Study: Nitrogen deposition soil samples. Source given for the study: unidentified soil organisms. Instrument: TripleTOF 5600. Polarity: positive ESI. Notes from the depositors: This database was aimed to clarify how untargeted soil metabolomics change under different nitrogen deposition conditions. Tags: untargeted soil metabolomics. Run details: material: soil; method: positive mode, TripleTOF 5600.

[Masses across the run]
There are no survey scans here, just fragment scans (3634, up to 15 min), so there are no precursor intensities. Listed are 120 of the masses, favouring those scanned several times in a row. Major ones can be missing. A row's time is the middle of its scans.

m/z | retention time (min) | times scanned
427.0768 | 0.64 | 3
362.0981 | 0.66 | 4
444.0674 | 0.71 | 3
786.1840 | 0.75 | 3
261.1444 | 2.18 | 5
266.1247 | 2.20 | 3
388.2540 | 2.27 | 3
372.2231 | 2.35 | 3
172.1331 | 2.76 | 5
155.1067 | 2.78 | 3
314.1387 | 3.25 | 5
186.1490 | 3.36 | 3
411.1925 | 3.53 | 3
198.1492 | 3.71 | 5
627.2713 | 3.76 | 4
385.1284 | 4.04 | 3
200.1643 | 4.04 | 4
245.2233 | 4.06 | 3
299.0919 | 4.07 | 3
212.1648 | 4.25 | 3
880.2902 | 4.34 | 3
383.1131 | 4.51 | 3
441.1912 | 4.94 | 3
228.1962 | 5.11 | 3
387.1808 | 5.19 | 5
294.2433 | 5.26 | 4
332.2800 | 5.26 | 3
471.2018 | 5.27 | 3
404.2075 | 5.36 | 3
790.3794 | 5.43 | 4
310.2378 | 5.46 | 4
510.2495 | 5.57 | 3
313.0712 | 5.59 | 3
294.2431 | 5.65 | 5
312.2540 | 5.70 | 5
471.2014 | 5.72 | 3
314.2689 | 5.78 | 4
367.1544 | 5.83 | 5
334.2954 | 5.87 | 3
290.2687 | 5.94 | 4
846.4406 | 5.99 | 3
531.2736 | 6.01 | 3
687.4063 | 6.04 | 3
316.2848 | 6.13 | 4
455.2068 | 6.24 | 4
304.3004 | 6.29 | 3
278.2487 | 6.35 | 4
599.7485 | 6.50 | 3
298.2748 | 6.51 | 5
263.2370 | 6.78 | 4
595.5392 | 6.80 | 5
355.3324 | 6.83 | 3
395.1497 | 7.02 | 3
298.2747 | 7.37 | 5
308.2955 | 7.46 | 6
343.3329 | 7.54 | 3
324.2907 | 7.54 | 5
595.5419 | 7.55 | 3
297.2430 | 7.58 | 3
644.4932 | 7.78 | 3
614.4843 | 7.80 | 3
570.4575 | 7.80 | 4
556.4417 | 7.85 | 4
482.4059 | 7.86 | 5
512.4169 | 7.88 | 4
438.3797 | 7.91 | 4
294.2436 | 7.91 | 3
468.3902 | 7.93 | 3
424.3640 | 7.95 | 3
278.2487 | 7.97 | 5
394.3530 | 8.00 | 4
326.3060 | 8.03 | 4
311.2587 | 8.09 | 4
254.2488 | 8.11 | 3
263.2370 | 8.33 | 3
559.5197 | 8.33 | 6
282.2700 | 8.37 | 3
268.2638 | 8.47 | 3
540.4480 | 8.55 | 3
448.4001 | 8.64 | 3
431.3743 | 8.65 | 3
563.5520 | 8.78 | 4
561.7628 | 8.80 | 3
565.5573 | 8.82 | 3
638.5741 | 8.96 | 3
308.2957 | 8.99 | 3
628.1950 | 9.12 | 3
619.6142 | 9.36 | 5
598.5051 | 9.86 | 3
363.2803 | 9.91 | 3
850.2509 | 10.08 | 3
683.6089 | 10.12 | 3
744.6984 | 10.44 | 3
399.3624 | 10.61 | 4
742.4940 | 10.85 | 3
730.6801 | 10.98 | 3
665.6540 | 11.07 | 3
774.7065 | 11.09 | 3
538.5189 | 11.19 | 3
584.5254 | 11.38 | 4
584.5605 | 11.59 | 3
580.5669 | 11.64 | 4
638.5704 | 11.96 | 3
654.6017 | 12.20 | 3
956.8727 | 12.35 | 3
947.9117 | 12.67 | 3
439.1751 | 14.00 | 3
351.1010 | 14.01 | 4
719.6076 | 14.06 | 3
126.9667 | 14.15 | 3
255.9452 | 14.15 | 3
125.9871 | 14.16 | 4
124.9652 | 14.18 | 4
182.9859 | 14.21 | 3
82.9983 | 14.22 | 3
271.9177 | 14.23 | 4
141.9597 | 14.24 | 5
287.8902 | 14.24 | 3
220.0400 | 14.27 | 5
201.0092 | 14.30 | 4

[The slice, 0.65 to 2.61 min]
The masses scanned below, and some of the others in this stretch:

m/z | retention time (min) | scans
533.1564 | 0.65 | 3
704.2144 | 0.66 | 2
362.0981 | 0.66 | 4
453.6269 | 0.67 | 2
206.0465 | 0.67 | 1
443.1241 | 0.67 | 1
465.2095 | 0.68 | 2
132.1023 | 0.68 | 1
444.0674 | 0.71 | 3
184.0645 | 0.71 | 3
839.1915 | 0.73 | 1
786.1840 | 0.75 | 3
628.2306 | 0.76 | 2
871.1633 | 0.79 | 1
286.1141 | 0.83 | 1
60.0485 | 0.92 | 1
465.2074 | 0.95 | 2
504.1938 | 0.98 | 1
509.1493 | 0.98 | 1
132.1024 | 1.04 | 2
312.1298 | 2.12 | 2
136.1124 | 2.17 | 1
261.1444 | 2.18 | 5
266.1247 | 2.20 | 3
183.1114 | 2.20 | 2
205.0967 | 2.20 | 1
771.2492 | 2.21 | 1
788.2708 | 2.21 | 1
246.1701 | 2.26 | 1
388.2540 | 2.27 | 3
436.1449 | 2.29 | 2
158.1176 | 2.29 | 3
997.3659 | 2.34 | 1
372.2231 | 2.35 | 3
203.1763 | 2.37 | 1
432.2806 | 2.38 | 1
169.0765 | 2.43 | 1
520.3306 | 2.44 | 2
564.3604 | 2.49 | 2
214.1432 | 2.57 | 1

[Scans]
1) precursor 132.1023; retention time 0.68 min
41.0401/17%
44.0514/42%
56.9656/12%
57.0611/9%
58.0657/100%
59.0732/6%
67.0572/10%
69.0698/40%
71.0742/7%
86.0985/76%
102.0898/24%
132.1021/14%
Likely Leucine, CC(C)CC(N)C(=O)O or a close isomer (C6H13NO2, [M+H]+). Class: Carboxylic acids and derivatives. A better scan would help confirm this.
Peak formulas, by exact mass:
  41.0401 = C3H5+
  58.0657 = C3H8N+
  69.0698 = C5H9+
  132.1021 = precursor

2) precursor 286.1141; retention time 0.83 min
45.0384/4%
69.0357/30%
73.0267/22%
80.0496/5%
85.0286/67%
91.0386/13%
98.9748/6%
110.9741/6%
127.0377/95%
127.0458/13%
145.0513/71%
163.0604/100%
C9H20NO9+; most likely C9H16O9 as [M+NH4]+. No structure assigned.
Peak formulas, by exact mass:
  85.0286 = C4H5O2+
  91.0386 = C3H7O3+
  127.0377 = C6H7O3+
  145.0513 = C6H9O4+
  163.0604 = C6H11O5+

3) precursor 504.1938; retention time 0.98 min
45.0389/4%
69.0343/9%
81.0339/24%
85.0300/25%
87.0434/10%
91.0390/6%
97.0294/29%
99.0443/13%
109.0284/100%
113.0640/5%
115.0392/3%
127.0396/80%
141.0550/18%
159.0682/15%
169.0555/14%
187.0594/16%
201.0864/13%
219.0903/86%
Ion formula C18H34NO15+; adduct and structure open.
Peak formulas, by exact mass:
  69.0343 = C4H5O+
  81.0339 = C5H5O+
  85.0300 = C4H5O2+
  87.0434 = C4H7O2+
  91.0390 = C3H7O3+
  97.0294 = C5H5O2+
  99.0443 = C5H7O2+
  109.0284 = C6H5O2+
  127.0396 = C6H7O3+
  141.0550 = C7H9O3+
  187.0594 = C8H11O5+

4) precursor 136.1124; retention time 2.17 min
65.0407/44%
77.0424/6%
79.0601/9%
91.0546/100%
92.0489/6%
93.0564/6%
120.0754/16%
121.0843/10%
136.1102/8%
Neutral losses: C2H7N to 91.0546. Small ions: 91.0546 C7H7+. Possible markers: 91.0546 (benzyl or tropylium). Formula: undetermined. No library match.

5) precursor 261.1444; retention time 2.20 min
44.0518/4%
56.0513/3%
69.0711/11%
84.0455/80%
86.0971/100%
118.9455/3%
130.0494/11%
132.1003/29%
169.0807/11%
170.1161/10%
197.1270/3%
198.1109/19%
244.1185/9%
[M+H]+, C11H20N2O5, CC(C)CC(NC(=O)CCC(N)C(=O)O)C(=O)O, gamma-Glutamylleucine [level 2] Regioisomers cannot be ruled out by MS2. Compound class: Carboxylic acids and derivatives.
Peak formulas, by exact mass:
  84.0455 = C4H6NO+
  86.0971 = C5H12N+
  130.0494 = C5H8NO3+
  169.0807 = C4H13N2O5+
  244.1185 = C11H18NO5+

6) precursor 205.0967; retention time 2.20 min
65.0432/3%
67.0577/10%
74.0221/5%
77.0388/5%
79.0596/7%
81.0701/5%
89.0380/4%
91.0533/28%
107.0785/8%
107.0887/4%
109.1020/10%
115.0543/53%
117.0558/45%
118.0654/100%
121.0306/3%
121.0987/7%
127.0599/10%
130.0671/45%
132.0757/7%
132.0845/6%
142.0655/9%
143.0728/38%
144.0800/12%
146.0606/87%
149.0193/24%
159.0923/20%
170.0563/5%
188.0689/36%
C11H12N2O2, seen as [M+H]+. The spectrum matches Tryptophan, NC(Cc1c[nH]c2ccccc12)C(=O)O (MSI level 2). Compound class: Indoles and derivatives.
Peak formulas, by exact mass:
  91.0533 = C7H7+
  115.0543 = C9H7+
  118.0654 = C8H8N+ (piece *c1c[nH]c2ccccc12)
  142.0655 = C10H8N+
  144.0800 = C10H10N+
  146.0606 = C9H8NO+
  159.0923 = C10H11N2+ tryptophan immonium

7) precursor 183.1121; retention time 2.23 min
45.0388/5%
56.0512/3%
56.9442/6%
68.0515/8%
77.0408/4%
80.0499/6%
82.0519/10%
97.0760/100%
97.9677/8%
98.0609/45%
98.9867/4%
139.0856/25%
Ion formula C9H15N2O2+; adduct and structure open.
Peak formulas, by exact mass:
  80.0499 = C5H6N+
  97.0760 = C5H9N2+
  98.0609 = C5H8NO+
  139.0856 = C7H11N2O+

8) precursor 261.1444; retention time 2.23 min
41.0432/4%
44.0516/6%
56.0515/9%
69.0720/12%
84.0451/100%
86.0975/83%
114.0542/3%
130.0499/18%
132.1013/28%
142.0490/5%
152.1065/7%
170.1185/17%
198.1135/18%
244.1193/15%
C11H20N2O5, seen as [M+H]+. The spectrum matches gamma-Glutamylleucine, CC(C)CC(NC(=O)CCC(N)C(=O)O)C(=O)O (MSI level 2). A positional isomer or stereoisomer could give the same spectrum. Class: Carboxylic acids and derivatives.
Peak formulas, by exact mass:
  84.0451 = C4H6NO+
  86.0975 = C5H12N+
  130.0499 = C5H8NO3+
  132.1013 = C6H14NO2+
  142.0490 = C6H8NO3+
  152.1065 = C9H14NO+
  170.1185 = C9H16NO2+
  198.1135 = C10H16NO3+
  244.1193 = C11H18NO5+

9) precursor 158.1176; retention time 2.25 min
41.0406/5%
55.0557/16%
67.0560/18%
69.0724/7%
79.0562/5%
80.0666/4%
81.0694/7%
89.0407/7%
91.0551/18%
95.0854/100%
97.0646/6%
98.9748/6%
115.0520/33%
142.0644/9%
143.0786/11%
Ion formula C8H16NO2+; adduct and structure open. Class: Carboxylic acids and derivatives.
Peak formulas, by exact mass:
  55.0557 = C4H7+
  67.0560 = C5H7+
  81.0694 = C6H9+
  91.0551 = C7H7+
  95.0854 = C7H11+
  97.0646 = C6H9O+

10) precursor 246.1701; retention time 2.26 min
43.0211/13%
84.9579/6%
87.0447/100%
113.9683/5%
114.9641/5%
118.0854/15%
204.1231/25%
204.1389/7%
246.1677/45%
Ion formula C12H24NO4+; adduct and structure open.
Peak formulas, by exact mass:
  87.0447 = C4H7O2+
  118.0854 = C5H12NO2+
  204.1231 = C9H18NO4+
  246.1677 = precursor

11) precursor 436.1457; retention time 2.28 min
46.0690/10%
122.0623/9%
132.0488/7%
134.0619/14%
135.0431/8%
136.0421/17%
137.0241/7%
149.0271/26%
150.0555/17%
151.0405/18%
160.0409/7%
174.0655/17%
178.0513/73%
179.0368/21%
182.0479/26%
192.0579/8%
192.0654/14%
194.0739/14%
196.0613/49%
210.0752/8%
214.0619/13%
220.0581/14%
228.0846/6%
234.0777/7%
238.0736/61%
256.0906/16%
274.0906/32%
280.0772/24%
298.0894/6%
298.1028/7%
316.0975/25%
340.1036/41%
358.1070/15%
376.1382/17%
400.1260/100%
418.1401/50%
C17H26NO12+; most likely C17H25NO12 as [M+H]+. No structure assigned.
Chance of each structure for C17H25NO12 [M+H]+:
  CC(=O)NC1C(O)CC(O)(C(=O)O)OC1C(OC(C)=O)C(COC(C)=O)OC(C)=O: 9%
  CC(=O)NC1C(OC(C)=O)CC(O)(C(=O)O)OC1C(OC(C)=O)C(O)COC(C)=O: 4%
  none of these: 87%
Peak formulas, by exact mass:
  135.0431 = C8H7O2+
  137.0241 = C7H5O3+
  150.0555 = C8H8NO2+
  151.0405 = C8H7O3+
  160.0409 = C9H6NO2+
  178.0513 = C9H8NO3+
  192.0654 = C10H10NO3+
  196.0613 = C9H10NO4+
  210.0752 = C10H12NO4+
  234.0777 = C12H12NO4+
  238.0736 = C11H12NO5+
  340.1036 = C15H18NO8+
  400.1260 = C17H22NO10+

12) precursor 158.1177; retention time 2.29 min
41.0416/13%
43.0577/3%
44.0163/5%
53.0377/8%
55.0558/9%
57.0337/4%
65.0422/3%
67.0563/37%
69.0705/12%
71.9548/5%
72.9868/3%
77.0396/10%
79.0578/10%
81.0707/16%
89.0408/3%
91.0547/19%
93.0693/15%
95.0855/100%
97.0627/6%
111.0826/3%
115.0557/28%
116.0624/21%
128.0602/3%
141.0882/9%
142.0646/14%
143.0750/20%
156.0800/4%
Ion formula C8H16NO2+; adduct and structure open. Class: Oxanes.
Peak formulas, by exact mass:
  53.0377 = C4H5+
  55.0558 = C4H7+
  57.0337 = C3H5O+
  69.0705 = C5H9+
  77.0396 = C6H5+
  81.0707 = C6H9+
  91.0547 = C7H7+
  93.0693 = C7H9+
  95.0855 = C7H11+

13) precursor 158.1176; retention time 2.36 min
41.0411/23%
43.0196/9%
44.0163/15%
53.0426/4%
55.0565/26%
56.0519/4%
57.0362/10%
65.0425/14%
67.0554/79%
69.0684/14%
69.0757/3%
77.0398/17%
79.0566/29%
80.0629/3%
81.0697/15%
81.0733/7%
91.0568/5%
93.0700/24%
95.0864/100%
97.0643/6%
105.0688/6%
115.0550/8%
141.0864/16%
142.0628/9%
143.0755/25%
Ion formula C8H16NO2+; adduct and structure open. Class: Oxanes.
Peak formulas, by exact mass:
  67.0554 = C5H7+
  69.0684 = C5H9+
  77.0398 = C6H5+
  81.0697 = C6H9+
  93.0700 = C7H9+
  95.0864 = C7H11+
  97.0643 = C6H9O+
  105.0688 = C8H9+

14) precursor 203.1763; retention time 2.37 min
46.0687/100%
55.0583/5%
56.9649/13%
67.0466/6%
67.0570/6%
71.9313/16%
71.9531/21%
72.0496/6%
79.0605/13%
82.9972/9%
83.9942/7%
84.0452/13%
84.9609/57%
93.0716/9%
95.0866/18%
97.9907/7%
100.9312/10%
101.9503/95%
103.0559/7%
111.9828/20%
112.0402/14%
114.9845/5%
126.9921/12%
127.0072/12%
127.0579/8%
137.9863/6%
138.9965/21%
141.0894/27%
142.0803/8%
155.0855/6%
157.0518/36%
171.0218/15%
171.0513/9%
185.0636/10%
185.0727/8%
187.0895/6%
Small ions: 95.0866 C7H11+. Formula: undetermined. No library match.

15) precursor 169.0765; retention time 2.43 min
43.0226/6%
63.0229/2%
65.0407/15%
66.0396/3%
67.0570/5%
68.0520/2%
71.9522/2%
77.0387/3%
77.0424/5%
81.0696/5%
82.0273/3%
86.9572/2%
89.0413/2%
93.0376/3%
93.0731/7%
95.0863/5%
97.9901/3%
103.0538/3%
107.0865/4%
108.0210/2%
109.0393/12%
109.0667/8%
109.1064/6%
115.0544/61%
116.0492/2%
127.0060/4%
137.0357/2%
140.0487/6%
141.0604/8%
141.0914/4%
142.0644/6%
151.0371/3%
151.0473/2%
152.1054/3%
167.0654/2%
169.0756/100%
C11H9N2+; most likely C11H8N2 as [M+H]+. No structure assigned.
Peak formulas, by exact mass:
  77.0387 = C6H5+
  103.0538 = C8H7+
  115.0544 = C9H7+
  140.0487 = C10H6N+
  142.0644 = C10H8N+
  169.0756 = precursor

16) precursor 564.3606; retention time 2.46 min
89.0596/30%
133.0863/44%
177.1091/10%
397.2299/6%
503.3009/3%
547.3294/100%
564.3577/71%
[M+NH4]+ of C24H50O13. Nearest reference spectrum dodecaethylene glycol, OCCOCCOCCOCCOCCOCCOCCOCCOCCOCCOCCOCCO; the fit is partial, so an isomer is as likely. (Organooxygen compounds).
Peak formulas, by exact mass:
  89.0596 = C4H9O2+
  133.0863 = C6H13O3+
  547.3294 = C24H51O13+
  564.3577 = precursor

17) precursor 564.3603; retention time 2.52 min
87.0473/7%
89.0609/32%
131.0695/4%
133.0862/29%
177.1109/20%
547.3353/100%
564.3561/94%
Level 3: C24H50O13 | [M+NH4]+ | dodecaethylene glycol or isomer | OCCOCCOCCOCCOCCOCCOCCOCCOCCOCCOCCOCCO. Belongs to Organic oxygen compounds / Organooxygen compounds.
Peak formulas, by exact mass:
  89.0609 = C4H9O2+
  131.0695 = C6H11O3+
  133.0862 = C6H13O3+
  177.1109 = C8H17O4+
  547.3353 = C24H51O13+
  564.3561 = precursor

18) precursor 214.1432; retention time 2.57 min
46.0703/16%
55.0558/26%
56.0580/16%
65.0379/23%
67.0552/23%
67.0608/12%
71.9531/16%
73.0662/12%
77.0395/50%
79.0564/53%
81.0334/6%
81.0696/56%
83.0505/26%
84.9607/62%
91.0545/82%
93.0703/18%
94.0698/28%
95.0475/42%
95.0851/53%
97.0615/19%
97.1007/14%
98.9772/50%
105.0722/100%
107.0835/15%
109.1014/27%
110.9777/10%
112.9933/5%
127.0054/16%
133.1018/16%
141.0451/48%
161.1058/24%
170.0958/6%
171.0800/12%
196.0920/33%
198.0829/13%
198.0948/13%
Best ion formula, uncertain: C11H20NO3+. Much of the strong signal is not assigned to this ion.

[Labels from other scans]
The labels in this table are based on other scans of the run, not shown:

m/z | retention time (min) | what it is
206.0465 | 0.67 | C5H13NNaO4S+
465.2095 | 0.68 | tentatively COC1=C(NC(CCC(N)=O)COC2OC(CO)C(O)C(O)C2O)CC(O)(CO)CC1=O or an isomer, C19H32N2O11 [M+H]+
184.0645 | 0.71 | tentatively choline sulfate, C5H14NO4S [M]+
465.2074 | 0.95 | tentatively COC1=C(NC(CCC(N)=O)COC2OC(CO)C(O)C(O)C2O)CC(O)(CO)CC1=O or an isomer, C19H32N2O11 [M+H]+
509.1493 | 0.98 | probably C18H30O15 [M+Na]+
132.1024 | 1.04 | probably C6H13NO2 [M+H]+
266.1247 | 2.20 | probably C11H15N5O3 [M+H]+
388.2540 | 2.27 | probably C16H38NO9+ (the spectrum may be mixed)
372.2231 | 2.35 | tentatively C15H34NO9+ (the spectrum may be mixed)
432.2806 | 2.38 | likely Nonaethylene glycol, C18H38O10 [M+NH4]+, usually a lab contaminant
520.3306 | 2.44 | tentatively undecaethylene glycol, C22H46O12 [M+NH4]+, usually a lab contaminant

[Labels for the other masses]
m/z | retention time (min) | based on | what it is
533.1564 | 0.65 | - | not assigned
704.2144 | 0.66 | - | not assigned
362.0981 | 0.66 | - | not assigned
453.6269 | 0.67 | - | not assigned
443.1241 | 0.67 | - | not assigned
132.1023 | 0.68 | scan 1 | likely Leucine or an isomer, C6H13NO2 [M+H]+
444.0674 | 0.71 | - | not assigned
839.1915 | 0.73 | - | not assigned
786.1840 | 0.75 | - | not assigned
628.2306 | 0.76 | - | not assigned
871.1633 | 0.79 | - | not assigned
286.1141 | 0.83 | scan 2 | probably C9H16O9 [M+NH4]+
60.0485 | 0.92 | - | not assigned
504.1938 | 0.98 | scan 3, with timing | probably [M+NH4]+ of the molecule that gives 509.1493 (C18H30O15)
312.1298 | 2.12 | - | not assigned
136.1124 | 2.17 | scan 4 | not assigned
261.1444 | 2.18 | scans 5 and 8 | putatively gamma-Glutamylleucine or an isomer, C11H20N2O5 [M+H]+
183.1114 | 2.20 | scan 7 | C9H15N2O2+
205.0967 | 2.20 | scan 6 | putatively Tryptophan, C11H12N2O2 [M+H]+
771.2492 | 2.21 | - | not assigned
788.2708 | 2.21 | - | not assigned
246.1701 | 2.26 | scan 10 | C12H24NO4+
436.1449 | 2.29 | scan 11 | probably C17H25NO12 [M+H]+
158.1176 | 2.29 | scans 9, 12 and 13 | C8H16NO2+
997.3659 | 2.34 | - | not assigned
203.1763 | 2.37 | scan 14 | not assigned
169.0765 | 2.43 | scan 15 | probably C11H8N2 [M+H]+
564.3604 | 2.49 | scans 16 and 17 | tentatively dodecaethylene glycol or an isomer, C24H50O13 [M+NH4]+, usually a lab contaminant
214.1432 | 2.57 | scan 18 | tentatively C11H20NO3+ (the spectrum may be mixed)

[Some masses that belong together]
- At 0.98 min, 2 masses probably come from one molecule, C18H30O15: 509.1493 [M+Na]+ and 504.1938 [M+NH4]+.